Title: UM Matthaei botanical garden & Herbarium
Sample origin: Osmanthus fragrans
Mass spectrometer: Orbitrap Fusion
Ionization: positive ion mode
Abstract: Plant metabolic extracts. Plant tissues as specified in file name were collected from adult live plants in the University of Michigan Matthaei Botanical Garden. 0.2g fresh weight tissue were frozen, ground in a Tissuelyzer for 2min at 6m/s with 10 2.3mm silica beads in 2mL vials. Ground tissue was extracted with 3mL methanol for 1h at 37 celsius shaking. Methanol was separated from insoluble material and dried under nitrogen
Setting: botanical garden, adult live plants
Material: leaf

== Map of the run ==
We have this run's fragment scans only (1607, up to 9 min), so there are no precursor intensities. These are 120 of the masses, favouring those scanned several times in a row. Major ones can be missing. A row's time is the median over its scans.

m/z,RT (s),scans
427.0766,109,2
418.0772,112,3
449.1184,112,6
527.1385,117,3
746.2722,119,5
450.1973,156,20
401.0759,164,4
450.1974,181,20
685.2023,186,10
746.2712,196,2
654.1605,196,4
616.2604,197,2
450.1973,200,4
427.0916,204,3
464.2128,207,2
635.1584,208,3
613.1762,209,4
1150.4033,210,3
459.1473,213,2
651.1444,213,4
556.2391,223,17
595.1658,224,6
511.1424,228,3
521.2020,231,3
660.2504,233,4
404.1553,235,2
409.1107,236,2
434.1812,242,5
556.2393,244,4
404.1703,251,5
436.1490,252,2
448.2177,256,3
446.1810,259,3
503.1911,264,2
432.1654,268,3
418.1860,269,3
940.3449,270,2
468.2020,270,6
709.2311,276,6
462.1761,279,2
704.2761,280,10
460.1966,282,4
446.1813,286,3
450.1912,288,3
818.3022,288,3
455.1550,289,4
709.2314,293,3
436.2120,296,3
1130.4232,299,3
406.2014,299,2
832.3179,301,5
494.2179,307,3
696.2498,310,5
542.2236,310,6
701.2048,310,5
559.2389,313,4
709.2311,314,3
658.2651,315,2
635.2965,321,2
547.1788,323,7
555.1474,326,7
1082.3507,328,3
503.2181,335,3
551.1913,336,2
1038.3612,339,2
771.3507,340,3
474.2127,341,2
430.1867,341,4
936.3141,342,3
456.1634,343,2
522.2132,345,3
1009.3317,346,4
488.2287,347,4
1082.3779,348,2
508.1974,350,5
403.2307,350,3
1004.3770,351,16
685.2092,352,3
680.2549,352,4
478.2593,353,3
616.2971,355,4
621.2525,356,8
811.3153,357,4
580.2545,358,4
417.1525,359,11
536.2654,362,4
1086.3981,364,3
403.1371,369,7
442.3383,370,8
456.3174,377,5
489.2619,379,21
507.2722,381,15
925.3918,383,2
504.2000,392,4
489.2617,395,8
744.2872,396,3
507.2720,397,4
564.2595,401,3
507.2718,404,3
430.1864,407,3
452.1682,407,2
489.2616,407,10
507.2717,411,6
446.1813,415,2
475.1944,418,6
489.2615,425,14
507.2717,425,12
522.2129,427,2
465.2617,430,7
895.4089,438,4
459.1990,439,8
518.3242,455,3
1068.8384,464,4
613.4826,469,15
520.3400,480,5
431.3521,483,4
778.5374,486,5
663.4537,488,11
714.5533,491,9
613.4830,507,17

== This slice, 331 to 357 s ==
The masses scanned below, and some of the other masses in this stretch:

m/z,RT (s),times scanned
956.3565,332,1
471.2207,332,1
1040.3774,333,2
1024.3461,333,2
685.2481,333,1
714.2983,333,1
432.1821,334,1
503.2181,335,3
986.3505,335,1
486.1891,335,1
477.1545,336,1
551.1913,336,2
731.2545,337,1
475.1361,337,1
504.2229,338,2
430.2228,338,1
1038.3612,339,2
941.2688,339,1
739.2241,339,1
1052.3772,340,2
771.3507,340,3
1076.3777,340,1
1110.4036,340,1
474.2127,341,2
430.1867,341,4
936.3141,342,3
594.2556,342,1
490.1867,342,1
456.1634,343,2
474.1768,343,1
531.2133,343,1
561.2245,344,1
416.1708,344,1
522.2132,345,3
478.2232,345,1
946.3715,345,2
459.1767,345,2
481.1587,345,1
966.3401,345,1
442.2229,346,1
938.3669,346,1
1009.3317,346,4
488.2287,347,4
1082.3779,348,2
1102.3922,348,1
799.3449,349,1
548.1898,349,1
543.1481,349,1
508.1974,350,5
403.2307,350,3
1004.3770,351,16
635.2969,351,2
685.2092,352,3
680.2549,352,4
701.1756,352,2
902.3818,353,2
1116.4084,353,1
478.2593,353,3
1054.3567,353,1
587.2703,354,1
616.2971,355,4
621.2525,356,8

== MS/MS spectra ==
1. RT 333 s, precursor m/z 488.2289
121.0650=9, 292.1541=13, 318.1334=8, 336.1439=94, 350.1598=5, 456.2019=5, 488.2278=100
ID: Ranked ion formulas (unconfirmed): C26H34NO8+ 0.64. Under C26H34NO8+: fragments: 456.2019 C25H30NO7+, 350.1598 C18H24NO6+, 336.1439 C17H22NO6+, 318.1334 C17H20NO5+, 292.1541 C16H22NO4+, 121.0650 C8H9O+.

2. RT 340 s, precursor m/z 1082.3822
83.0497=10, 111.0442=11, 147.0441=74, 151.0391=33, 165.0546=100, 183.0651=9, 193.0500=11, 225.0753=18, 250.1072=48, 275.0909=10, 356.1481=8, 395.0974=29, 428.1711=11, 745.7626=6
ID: Small ions: 111.0442 C6H7O2+, 83.0497 C5H7O+.

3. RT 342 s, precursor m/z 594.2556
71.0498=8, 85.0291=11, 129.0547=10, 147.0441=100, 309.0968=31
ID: Best ion formula, uncertain: C29H40NO12+.
Fragment ions:
  71.0498 = C4H7O+
  85.0291 = C4H5O2+
  129.0547 = C6H9O3+
  147.0441 = C9H7O2+
  309.0968 = C15H17O7+

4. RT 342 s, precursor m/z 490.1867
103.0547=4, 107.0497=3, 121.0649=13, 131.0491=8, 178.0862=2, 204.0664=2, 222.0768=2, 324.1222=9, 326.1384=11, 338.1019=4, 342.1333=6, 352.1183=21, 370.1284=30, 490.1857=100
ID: Ion C28H28NO7+, likely [M+H]+ of C28H27NO7; structure open.
Fragment ions:
  103.0547 = C8H7+
  107.0497 = C7H7O+
  121.0649 = C8H9O+
  131.0491 = C9H7O+
  178.0862 = C10H12NO2+
  204.0664 = C11H10NO3+
  222.0768 = C11H12NO4+
  324.1222 = C19H18NO4+
  326.1384 = C19H20NO4+
  338.1019 = C19H16NO5+
  342.1333 = C19H20NO5+
  352.1183 = C20H18NO5+
  370.1284 = C20H20NO6+
  490.1857 = precursor
Possible structures for C28H27NO7 [M+H]+ (probability):
  0.08 CCOc1ccc(N2C(=O)C(=O)C(=C(O)c3cccc(OC)c3)C2c2ccc(O)c(OCC)c2)cc1
  0.06 CCOc1ccc(N2C(=O)C(=O)C(=C(O)c3cccc(OC)c3)C2c2ccc(OC)c(OC)c2)cc1
  0.04 CCOc1ccc(C(O)=C2C(=O)C(=O)N(c3ccc(OC)cc3)C2c2ccc(OC)cc2OC)cc1
  0.04 CCOc1cccc(N2C(=O)C(=O)C(=C(O)c3cccc(OC)c3)C2c2ccc(OC)c(OC)c2)c1
  0.03 CCOc1cccc(N2C(=O)C(=O)C(=C(O)c3cccc(OC)c3)C2c2ccc(O)c(OCC)c2)c1
  0.75 other

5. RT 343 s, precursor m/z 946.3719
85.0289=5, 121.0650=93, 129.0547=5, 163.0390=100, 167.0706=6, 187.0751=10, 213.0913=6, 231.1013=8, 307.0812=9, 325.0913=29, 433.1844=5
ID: Ion C46H60NO20+, likely [2M+NH4]+ of C23H28O10; structure open. This ion alone may not settle the call.
Fragment ions:
  85.0289 = C4H5O2+
  121.0650 = C8H9O+
  129.0547 = C6H9O3+
  163.0390 = C9H7O3+
  167.0706 = C9H11O3+
  187.0751 = C12H11O2+
  213.0913 = C14H13O2+
  231.1013 = C14H15O3+
  307.0812 = C15H15O7+
  325.0913 = C15H17O8+

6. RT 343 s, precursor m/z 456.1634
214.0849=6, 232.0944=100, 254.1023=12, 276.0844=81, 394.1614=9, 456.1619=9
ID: Ranked ion formulas (unconfirmed): C22H27NNaO8+ 0.56. If right, neutral C22H27NO8, [M+Na]+. Under C22H27NNaO8+: peaks explained: 394.1614 C21H25NNaO5+, 276.0844 C12H15NNaO5+, 254.1023 C12H16NO5+, 232.0944 C11H15NNaO3+, 214.0849 C11H13NNaO2+.

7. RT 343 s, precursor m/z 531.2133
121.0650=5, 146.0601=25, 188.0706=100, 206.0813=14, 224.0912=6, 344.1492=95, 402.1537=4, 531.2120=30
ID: Best ion formula, uncertain: C30H31N2O7+. This ion alone may not settle the call.
Fragment ions:
  121.0650 = C8H9O+
  146.0601 = C9H8NO+
  188.0706 = C11H10NO2+
  206.0813 = C11H12NO3+
  224.0912 = C11H14NO4+
  344.1492 = C19H22NO5+
  402.1537 = C21H24NO7+
  531.2120 = precursor

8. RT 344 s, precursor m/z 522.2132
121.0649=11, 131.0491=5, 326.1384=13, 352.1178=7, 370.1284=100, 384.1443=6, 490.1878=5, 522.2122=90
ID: Ranked ion formulas (unconfirmed): C29H32NO8+ 0.57. Under C29H32NO8+: fragments: 490.1878 C28H28NO7+, 384.1443 C21H22NO6+, 370.1284 C20H20NO6+, 352.1178 C20H18NO5+, 326.1384 C19H20NO4+, 131.0491 C9H7O+, 121.0649 C8H9O+.

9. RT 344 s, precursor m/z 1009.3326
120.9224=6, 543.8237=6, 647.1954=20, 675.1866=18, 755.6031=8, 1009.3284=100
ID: Best ion formula, uncertain: C50H57O22+. This ion alone may not settle the call.

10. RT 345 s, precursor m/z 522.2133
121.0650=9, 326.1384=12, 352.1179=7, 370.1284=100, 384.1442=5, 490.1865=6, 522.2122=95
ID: Ranked ion formulas (unconfirmed): C29H32NO8+ 0.52. Under C29H32NO8+: assigned product ions: 490.1865 C28H28NO7+, 384.1442 C21H22NO6+, 370.1284 C20H20NO6+, 352.1179 C20H18NO5+, 326.1384 C19H20NO4+, 121.0650 C8H9O+.

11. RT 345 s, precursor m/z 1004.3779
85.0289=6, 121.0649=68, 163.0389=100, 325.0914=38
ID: Small ions: 121.0649 C8H9O+, 85.0289 C4H5O2+.

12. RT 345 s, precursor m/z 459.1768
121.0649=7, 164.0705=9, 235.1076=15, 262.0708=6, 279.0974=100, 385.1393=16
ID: Ranked ion formulas (unconfirmed): C23H27N2O8+ 0.59. If right, neutral C23H26N2O8, [M+H]+. Under C23H27N2O8+: assigned product ions: 385.1393 C20H21N2O6+, 279.0974 C13H15N2O5+, 262.0708 C13H12NO5+, 235.1076 C12H15N2O3+, 164.0705 C9H10NO2+, 121.0649 C8H9O+.

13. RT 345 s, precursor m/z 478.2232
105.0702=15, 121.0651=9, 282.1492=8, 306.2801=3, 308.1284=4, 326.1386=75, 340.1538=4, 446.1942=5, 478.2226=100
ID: Ranked ion formulas (unconfirmed): C28H32NO6+ 0.67. If right, neutral C28H31NO6, [M+H]+. Under C28H32NO6+: fragments: 340.1538 C20H22NO4+, 326.1386 C19H20NO4+, 308.1284 C19H18NO3+, 282.1492 C18H20NO2+, 121.0651 C8H9O+, 105.0702 C8H9+.

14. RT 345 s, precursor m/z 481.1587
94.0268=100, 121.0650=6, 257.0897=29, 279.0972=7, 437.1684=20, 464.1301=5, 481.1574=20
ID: Losses from the precursor: CO2 to 437.1684. Ranked ion formulas (unconfirmed): C23H26N2NaO8+ 0.65; C24H30N2NaO3S2+ 0.08. If right, neutral C23H26N2O8, [M+Na]+. Under C23H26N2NaO8+: fragment formulas: 437.1684 C22H26N2NaO6+, 279.0972 C13H15N2O5+, 257.0897 C12H14N2NaO3+, 121.0650 C8H9O+, 94.0268 C3H5NNaO+.

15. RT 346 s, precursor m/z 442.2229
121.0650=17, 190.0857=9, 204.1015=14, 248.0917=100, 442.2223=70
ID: Ion C25H32NO6+, likely [M+H]+ of C25H31NO6; structure open. Class: Isoquinolines and derivatives.
Fragment ions:
  121.0650 = C8H9O+
  190.0857 = C11H12NO2+
  204.1015 = C12H14NO2+
  248.0917 = C13H14NO4+
  442.2223 = precursor
Possible structures for C25H31NO6 [M+H]+ (probability):
  0.12 COc1ccc(C2C(N)=C(C(=O)OC(C)(C)C)Cc3cc(OC)c(OC)cc32)cc1OC
  0.06 COC(=O)c1cc(COCc2ccc(OC)cc2)cc2c1CN(C(=O)OC(C)(C)C)CC2
  0.82 other

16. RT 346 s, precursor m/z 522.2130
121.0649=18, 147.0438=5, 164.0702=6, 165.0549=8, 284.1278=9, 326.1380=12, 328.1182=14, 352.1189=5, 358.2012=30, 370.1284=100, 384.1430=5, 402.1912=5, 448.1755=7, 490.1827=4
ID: Ranked ion formulas (unconfirmed): C29H32NO8+ 0.77. Under C29H32NO8+: fragment formulas: 448.1755 C26H26NO6+, 402.1912 C22H28NO6+, 370.1284 C20H20NO6+, 358.2012 C21H28NO4+, 352.1189 C20H18NO5+, 328.1182 C18H18NO5+, 326.1380 C19H20NO4+, 284.1278 C17H18NO3+, 165.0549 C9H9O3+, 164.0702 C9H10NO2+, 147.0438 C9H7O2+, 121.0649 C8H9O+.

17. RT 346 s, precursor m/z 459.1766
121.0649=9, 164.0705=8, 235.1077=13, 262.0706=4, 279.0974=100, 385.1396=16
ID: Ranked ion formulas (unconfirmed): C23H27N2O8+ 0.82. If right, neutral C23H26N2O8, [M+H]+. Under C23H27N2O8+: assigned product ions: 385.1396 C20H21N2O6+, 279.0974 C13H15N2O5+, 262.0706 C13H12NO5+, 235.1077 C12H15N2O3+, 164.0705 C9H10NO2+, 121.0649 C8H9O+.

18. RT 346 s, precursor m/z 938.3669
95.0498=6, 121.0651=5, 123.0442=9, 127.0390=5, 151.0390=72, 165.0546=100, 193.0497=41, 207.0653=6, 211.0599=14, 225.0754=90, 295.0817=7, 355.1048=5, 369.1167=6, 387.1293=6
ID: Ion C44H60NO21+, likely [M+NH4]+ of C44H56O21; structure open. Class: Saccharolipids.
Fragment ions:
  95.0498 = C6H7O+
  121.0651 = C8H9O+
  123.0442 = C7H7O2+
  127.0390 = C6H7O3+
  151.0390 = C8H7O3+
  165.0546 = C9H9O3+
  193.0497 = C10H9O4+
  207.0653 = C11H11O4+
  211.0599 = C10H11O5+
  225.0754 = C11H13O5+
  295.0817 = C14H15O7+
  387.1293 = C17H23O10+
Possible structures for C44H56O21 [M+NH4]+ (probability):
  0.22 CC=C1C(OC2OC(CO)C(O)C(O)C2O)OC=C(C(=O)OC)C1CC(=O)OCC1OC(Oc2ccc(C3OCC4C(c5ccc(OC)c(OC)c5)OCC34)cc2OC)C(O)C(O)C1O (in silico)
  0.78 other

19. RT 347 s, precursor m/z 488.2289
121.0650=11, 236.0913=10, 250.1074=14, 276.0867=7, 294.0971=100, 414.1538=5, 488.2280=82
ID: Ranked ion formulas (unconfirmed): C26H34NO8+ 0.67. Under C26H34NO8+: fragment formulas: 414.1538 C22H24NO7+, 294.0971 C14H16NO6+, 276.0867 C14H14NO5+, 250.1074 C13H16NO4+, 236.0913 C12H14NO4+, 121.0650 C8H9O+.

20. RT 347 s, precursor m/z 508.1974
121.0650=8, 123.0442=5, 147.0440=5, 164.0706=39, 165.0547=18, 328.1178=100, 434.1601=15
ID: Best ion formula, uncertain: C28H30NO8+. This ion alone may not settle the call.
Fragment ions:
  121.0650 = C8H9O+
  123.0442 = C7H7O2+
  147.0440 = C9H7O2+
  164.0706 = C9H10NO2+
  165.0547 = C9H9O3+
  328.1178 = C18H18NO5+
  434.1601 = C25H24NO6+ (loss of C3H6O2)

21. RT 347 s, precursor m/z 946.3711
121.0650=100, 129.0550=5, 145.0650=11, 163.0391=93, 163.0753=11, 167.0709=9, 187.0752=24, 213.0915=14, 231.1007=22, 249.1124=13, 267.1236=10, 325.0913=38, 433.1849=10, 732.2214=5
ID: Ion C46H60NO20+, likely [2M+NH4]+ of C23H28O10; structure open. This ion alone may not settle the call.
Fragment ions:
  121.0650 = C8H9O+
  129.0550 = C6H9O3+
  145.0650 = C10H9O+
  163.0391 = C9H7O3+
  163.0753 = C10H11O2+
  167.0709 = C9H11O3+
  187.0752 = C12H11O2+
  213.0915 = C14H13O2+
  249.1124 = C14H17O4+
  267.1236 = C14H19O5+
  325.0913 = C15H17O8+
  433.1849 = C23H29O8+

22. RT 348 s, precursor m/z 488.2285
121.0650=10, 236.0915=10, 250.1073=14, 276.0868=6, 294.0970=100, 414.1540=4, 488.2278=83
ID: Best ion formula, uncertain: C26H34NO8+. This ion alone may not settle the call.
Fragment ions:
  121.0650 = C8H9O+
  236.0915 = C12H14NO4+
  250.1073 = C13H16NO4+
  276.0868 = C14H14NO5+
  294.0970 = C14H16NO6+
  414.1540 = C22H24NO7+ (loss of C4H10O)
  488.2278 = precursor

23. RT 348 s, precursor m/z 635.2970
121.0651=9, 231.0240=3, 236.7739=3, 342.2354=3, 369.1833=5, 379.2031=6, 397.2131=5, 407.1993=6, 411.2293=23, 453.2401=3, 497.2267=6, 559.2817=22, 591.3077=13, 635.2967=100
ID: Ion C35H43N2O9+, likely [M+H]+ of C35H42N2O9; structure open.
Fragment ions:
  121.0651 = C8H9O+
  342.2354 = C26H30+•
  379.2031 = C23H27N2O3+
  397.2131 = C23H29N2O4+
  411.2293 = C24H31N2O4+
  453.2401 = C26H33N2O5+
  559.2817 = C33H39N2O6+ (loss of C2H4O3)
  591.3077 = C34H43N2O7+ (loss of CO2)
  635.2967 = precursor

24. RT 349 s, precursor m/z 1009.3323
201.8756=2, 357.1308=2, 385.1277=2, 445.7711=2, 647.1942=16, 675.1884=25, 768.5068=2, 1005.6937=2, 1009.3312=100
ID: Best ion formula, uncertain: C50H57O22+. This ion alone may not settle the call.

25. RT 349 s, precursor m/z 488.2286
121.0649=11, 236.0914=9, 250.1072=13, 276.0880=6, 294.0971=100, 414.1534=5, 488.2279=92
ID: Best ion formula, uncertain: C26H34NO8+. This ion alone may not settle the call.
Fragment ions:
  121.0649 = C8H9O+
  236.0914 = C12H14NO4+
  250.1072 = C13H16NO4+
  294.0971 = C14H16NO6+
  488.2279 = precursor

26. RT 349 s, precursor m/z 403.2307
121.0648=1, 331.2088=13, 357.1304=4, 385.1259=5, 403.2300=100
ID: Best ion formula, uncertain: C18H36NaO8+. A better scan would help confirm this.
Fragment ions:
  121.0648 = C8H9O+
  331.2088 = C15H32NaO6+ (loss of C3H4O2)
  403.2300 = precursor

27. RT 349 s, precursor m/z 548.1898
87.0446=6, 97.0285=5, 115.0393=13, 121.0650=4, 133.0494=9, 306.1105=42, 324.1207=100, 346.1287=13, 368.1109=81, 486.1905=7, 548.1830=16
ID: Ion C28H31NNaO9+, likely [M+Na]+ of C28H31NO9; structure open. A better scan would help confirm this.
Fragment ions:
  87.0446 = C4H7O2+
  97.0285 = C5H5O2+
  115.0393 = C5H7O3+
  121.0650 = C8H9O+
  133.0494 = C5H9O4+
  306.1105 = C17H17NNaO3+
  324.1207 = C17H19NNaO4+
  346.1287 = C18H20NO6+
  368.1109 = C18H19NNaO6+
  486.1905 = C27H29NNaO6+ (loss of CH2O3)
  548.1830 = precursor

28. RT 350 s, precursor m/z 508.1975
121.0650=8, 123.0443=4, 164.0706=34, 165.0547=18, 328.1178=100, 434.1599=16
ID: Ranked ion formulas (unconfirmed): C28H30NO8+ 0.74. Under C28H30NO8+: fragment formulas: 434.1599 C25H24NO6+, 328.1178 C18H18NO5+, 165.0547 C9H9O3+, 164.0706 C9H10NO2+, 123.0443 C7H7O2+, 121.0650 C8H9O+.

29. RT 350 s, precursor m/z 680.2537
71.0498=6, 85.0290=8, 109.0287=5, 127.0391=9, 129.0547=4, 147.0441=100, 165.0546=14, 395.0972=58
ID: Ion C32H42NO15+, likely [M+NH4]+ of C32H38O15; structure open. Class: Cinnamic acids and derivatives.
Fragment ions:
  71.0498 = C4H7O+
  85.0290 = C4H5O2+
  109.0287 = C6H5O2+
  127.0391 = C6H7O3+
  129.0547 = C6H9O3+
  147.0441 = C9H7O2+
  165.0546 = C9H9O3+
  395.0972 = C18H19O10+

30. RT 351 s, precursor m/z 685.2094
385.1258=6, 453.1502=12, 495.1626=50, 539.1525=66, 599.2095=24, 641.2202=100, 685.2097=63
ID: Elutes with scan 29, and together they fit one molecule, C32H38O15, as [M+NH4]+ there and [M+Na]+ here. The ion is then C32H38NaO15+.
Fragment ions:
  385.1258 = C19H22NaO7+
  495.1626 = C25H28NaO9+
  539.1525 = C26H28NaO11+
  599.2095 = C29H36NaO12+ (loss of C3H2O3)
  641.2202 = C31H38NaO13+ (loss of CO2)
  685.2097 = precursor

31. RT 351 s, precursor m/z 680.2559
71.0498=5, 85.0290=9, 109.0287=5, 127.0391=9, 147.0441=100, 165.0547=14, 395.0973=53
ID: Ion C32H42NO15+, likely [M+NH4]+ of C32H38O15; structure open.
Fragment ions:
  71.0498 = C4H7O+
  85.0290 = C4H5O2+
  109.0287 = C6H5O2+
  127.0391 = C6H7O3+
  147.0441 = C9H7O2+
  165.0547 = C9H9O3+
  395.0973 = C18H19O10+

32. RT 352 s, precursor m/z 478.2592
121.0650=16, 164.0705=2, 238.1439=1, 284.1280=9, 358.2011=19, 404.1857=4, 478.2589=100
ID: Best ion formula, uncertain: C29H36NO5+.
Fragment ions:
  121.0650 = C8H9O+
  164.0705 = C9H10NO2+
  238.1439 = C13H20NO3+
  284.1280 = C17H18NO3+
  358.2011 = C21H28NO4+
  404.1857 = C25H26NO4+ (loss of C4H10O)
  478.2589 = precursor

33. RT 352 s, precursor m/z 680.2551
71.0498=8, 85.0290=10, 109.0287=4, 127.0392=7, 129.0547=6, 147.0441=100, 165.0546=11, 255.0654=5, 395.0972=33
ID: Ion C32H42NO15+, likely [M+NH4]+ of C32H38O15; structure open. Class: Cinnamic acids and derivatives.
Fragment ions:
  71.0498 = C4H7O+
  85.0290 = C4H5O2+
  109.0287 = C6H5O2+
  127.0392 = C6H7O3+
  129.0547 = C6H9O3+
  147.0441 = C9H7O2+
  165.0546 = C9H9O3+
  255.0654 = C15H11O4+
  395.0972 = C18H19O10+

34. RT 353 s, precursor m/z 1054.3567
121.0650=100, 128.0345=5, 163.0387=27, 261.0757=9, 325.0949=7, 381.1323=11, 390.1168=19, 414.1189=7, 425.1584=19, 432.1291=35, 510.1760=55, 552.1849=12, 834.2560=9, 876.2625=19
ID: Best ion formula, uncertain: C44H64NO28+. This ion alone may not settle the call.
Fragment ions:
  121.0650 = C8H9O+
  128.0345 = C5H6NO3+
  163.0387 = C9H7O3+
  261.0757 = C14H13O5+
  381.1323 = C22H21O6+
  390.1168 = C16H22O11+•
  414.1189 = C21H20NO8+
  425.1584 = C24H25O7+
  432.1291 = C21H22NO9+
  510.1760 = C27H28NO9+
  876.2625 = C33H50NO26+

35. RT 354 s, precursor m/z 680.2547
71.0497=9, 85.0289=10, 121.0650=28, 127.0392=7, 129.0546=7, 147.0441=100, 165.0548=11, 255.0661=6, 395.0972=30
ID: Ion C32H42NO15+, likely [M+NH4]+ of C32H38O15; structure open.
Fragment ions:
  71.0497 = C4H7O+
  85.0289 = C4H5O2+
  121.0650 = C8H9O+
  127.0392 = C6H7O3+
  129.0546 = C6H9O3+
  147.0441 = C9H7O2+
  165.0548 = C9H9O3+
  255.0661 = C15H11O4+
  395.0972 = C18H19O10+

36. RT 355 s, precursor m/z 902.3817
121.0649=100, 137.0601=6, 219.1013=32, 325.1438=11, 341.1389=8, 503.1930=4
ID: Small ions: 137.0601 C8H9O2+, 121.0649 C8H9O+.

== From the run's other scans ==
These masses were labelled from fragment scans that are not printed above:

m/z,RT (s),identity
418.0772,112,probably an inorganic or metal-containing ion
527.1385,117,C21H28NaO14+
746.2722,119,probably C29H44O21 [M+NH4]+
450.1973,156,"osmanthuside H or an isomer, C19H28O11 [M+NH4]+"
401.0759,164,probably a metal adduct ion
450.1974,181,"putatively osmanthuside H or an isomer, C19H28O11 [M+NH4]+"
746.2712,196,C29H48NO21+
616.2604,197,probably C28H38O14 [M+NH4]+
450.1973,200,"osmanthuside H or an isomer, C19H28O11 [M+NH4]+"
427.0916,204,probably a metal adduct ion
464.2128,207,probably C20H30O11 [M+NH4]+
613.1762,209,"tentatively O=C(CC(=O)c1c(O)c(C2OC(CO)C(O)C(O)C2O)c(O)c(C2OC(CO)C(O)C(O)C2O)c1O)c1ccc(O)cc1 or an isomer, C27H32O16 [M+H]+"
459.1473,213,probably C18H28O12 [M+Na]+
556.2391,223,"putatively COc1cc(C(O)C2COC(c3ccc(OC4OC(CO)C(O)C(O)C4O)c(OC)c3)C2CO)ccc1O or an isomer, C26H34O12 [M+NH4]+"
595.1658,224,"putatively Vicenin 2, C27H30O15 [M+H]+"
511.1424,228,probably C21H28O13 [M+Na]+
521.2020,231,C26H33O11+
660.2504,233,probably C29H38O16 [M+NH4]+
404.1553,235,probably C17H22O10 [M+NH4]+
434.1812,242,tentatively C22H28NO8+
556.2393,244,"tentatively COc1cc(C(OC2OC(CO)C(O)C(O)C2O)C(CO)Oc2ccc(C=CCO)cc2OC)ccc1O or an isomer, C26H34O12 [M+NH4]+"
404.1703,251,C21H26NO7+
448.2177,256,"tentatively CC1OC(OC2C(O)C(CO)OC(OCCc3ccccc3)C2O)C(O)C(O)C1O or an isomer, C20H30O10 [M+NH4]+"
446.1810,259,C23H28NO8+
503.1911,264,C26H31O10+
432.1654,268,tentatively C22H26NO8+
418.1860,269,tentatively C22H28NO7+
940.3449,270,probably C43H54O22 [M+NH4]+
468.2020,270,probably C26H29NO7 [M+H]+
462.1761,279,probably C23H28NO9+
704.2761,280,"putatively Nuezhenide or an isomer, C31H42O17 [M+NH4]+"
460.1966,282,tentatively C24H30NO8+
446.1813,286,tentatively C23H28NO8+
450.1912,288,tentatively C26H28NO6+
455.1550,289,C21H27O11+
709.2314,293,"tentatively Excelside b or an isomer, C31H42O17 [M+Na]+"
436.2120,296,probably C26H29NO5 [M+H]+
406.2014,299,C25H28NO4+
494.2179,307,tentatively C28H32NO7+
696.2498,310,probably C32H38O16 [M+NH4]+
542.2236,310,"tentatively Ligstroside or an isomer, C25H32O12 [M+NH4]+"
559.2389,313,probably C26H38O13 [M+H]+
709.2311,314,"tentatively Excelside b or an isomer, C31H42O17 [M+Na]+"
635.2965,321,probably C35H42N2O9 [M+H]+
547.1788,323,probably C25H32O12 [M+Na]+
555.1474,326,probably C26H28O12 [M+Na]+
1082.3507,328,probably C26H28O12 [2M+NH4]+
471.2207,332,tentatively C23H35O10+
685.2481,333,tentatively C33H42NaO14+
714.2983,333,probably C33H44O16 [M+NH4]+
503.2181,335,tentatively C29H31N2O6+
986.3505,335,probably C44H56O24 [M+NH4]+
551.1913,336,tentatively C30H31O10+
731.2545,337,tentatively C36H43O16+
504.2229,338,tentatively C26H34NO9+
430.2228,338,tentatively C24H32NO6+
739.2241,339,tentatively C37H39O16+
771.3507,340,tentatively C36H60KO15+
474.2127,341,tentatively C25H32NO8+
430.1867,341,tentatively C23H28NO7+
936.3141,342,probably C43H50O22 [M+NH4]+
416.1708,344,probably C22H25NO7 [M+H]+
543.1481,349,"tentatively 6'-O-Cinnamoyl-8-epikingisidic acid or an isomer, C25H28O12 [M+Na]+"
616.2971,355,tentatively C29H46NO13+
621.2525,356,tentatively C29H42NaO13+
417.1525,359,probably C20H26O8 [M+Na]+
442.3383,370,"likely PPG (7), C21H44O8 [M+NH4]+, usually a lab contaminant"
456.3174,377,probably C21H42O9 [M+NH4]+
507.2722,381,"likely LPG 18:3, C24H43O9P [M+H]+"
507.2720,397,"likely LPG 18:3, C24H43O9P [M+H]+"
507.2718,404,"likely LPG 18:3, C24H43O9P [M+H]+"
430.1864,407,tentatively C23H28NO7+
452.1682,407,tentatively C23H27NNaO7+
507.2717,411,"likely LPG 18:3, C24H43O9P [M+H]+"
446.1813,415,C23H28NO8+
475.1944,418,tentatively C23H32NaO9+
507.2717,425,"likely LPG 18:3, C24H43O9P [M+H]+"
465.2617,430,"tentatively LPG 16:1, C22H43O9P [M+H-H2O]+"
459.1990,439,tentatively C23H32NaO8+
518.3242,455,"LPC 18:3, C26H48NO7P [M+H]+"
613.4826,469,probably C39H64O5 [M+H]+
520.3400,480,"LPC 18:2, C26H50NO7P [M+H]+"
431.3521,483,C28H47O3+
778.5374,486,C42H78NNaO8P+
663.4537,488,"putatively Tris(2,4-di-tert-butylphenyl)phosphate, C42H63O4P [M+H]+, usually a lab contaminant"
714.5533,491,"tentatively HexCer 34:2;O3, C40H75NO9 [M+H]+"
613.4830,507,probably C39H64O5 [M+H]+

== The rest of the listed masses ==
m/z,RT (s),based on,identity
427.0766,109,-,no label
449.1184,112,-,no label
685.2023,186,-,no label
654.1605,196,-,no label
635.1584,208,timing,probably [M+Na]+ of the molecule that gives 613.1762 (C27H32O16)
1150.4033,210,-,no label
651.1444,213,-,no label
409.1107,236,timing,probably [M+Na]+ of the molecule that gives 404.1553 (C17H22O10)
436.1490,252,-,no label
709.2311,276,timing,probably [M+Na]+ of the molecule that gives 704.2761 (putatively Nuezhenide or an isomer)
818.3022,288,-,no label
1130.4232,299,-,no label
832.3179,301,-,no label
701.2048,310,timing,probably [M+Na]+ of the molecule that gives 696.2498 (C32H38O16)
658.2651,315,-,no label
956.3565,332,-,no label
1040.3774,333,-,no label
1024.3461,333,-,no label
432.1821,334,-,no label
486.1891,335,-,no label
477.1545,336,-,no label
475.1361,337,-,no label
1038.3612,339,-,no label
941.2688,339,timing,probably [M+Na]+ of the molecule that gives 936.3141 (C43H50O22)
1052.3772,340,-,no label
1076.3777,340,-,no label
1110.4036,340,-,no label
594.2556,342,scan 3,tentatively C29H40NO12+
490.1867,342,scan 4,probably C28H27NO7 [M+H]+
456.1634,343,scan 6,no label
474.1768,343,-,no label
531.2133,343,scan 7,tentatively C30H31N2O7+
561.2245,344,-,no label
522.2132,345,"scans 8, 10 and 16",no label
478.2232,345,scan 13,no label
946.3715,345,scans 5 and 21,probably C23H28O10 [2M+NH4]+
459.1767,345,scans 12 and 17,no label
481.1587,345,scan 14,no label
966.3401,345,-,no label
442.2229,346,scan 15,probably C25H31NO6 [M+H]+
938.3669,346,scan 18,probably C44H56O21 [M+NH4]+
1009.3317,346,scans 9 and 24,tentatively C50H57O22+
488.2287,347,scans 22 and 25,tentatively C26H34NO8+
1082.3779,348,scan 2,no label
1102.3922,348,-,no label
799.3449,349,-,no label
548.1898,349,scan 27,probably C28H31NO9 [M+Na]+
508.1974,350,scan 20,tentatively C28H30NO8+
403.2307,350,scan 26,tentatively C18H36NaO8+
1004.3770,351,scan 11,no label
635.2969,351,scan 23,probably C35H42N2O9 [M+H]+
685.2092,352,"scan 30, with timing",probably [M+Na]+ of the molecule that gives 680.2549 (C32H38O15)
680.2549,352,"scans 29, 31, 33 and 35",probably C32H38O15 [M+NH4]+
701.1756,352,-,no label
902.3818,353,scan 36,no label
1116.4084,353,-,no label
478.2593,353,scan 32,tentatively C29H36NO5+
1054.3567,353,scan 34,tentatively C44H64NO28+
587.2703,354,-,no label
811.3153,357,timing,probably [2M+Na]+ of the molecule that gives 417.1525 (C20H26O8)
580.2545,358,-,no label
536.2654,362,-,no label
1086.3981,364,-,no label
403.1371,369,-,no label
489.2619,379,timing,probably [M+H-H2O]+ of the molecule that gives 507.2722 (likely LPG 18:3)
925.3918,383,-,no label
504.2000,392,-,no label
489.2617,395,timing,probably [M+H-H2O]+ of the molecule that gives 507.2720 (likely LPG 18:3)
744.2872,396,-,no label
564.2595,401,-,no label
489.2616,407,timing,probably [M+H-H2O]+ of the molecule that gives 507.2717 (likely LPG 18:3)
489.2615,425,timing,probably [M+H-H2O]+ of the molecule that gives 507.2717 (likely LPG 18:3)
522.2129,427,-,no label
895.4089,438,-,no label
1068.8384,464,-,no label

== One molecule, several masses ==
- At 209 s, 2 masses probably come from one molecule, tentatively O=C(CC(=O)c1c(O)c(C2OC(CO)C(O)C(O)C2O)c(O)c(C2OC(CO)C(O)C(O)C2O)c1O)c1ccc(O)cc1 or an isomer (C27H32O16): 613.1762 [M+H]+ and 635.1584 [M+Na]+.
- At 235 s, 2 masses probably come from one molecule, C17H22O10: 404.1553 [M+NH4]+ and 409.1107 [M+Na]+.
- At 280 s, 2 masses probably come from one molecule, putatively Nuezhenide or an isomer (C31H42O17): 704.2761 [M+NH4]+ and 709.2311 [M+Na]+.
- At 310 s, 2 masses probably come from one molecule, C32H38O16: 696.2498 [M+NH4]+ and 701.2048 [M+Na]+.
- At 342 s, 2 masses probably come from one molecule, C43H50O22: 936.3141 [M+NH4]+ and 941.2688 [M+Na]+.
- At 352 s, 2 masses probably come from one molecule, C32H38O15: 680.2549 [M+NH4]+ and 685.2092 [M+Na]+.
- At 359 s, 2 masses probably come from one molecule, C20H26O8: 417.1525 [M+Na]+ and 811.3153 [2M+Na]+.
- At 381 s, 2 masses probably come from one molecule, likely LPG 18:3 (C24H43O9P): 507.2722 [M+H]+ and 489.2619 [M+H-H2O]+.
- At 397 s, 2 masses probably come from one molecule, likely LPG 18:3 (C24H43O9P): 507.2720 [M+H]+ and 489.2617 [M+H-H2O]+.
- At 411 s, 2 masses probably come from one molecule, likely LPG 18:3 (C24H43O9P): 507.2717 [M+H]+ and 489.2616 [M+H-H2O]+.
- At 425 s, 2 masses probably come from one molecule, likely LPG 18:3 (C24H43O9P): 507.2717 [M+H]+ and 489.2615 [M+H-H2O]+.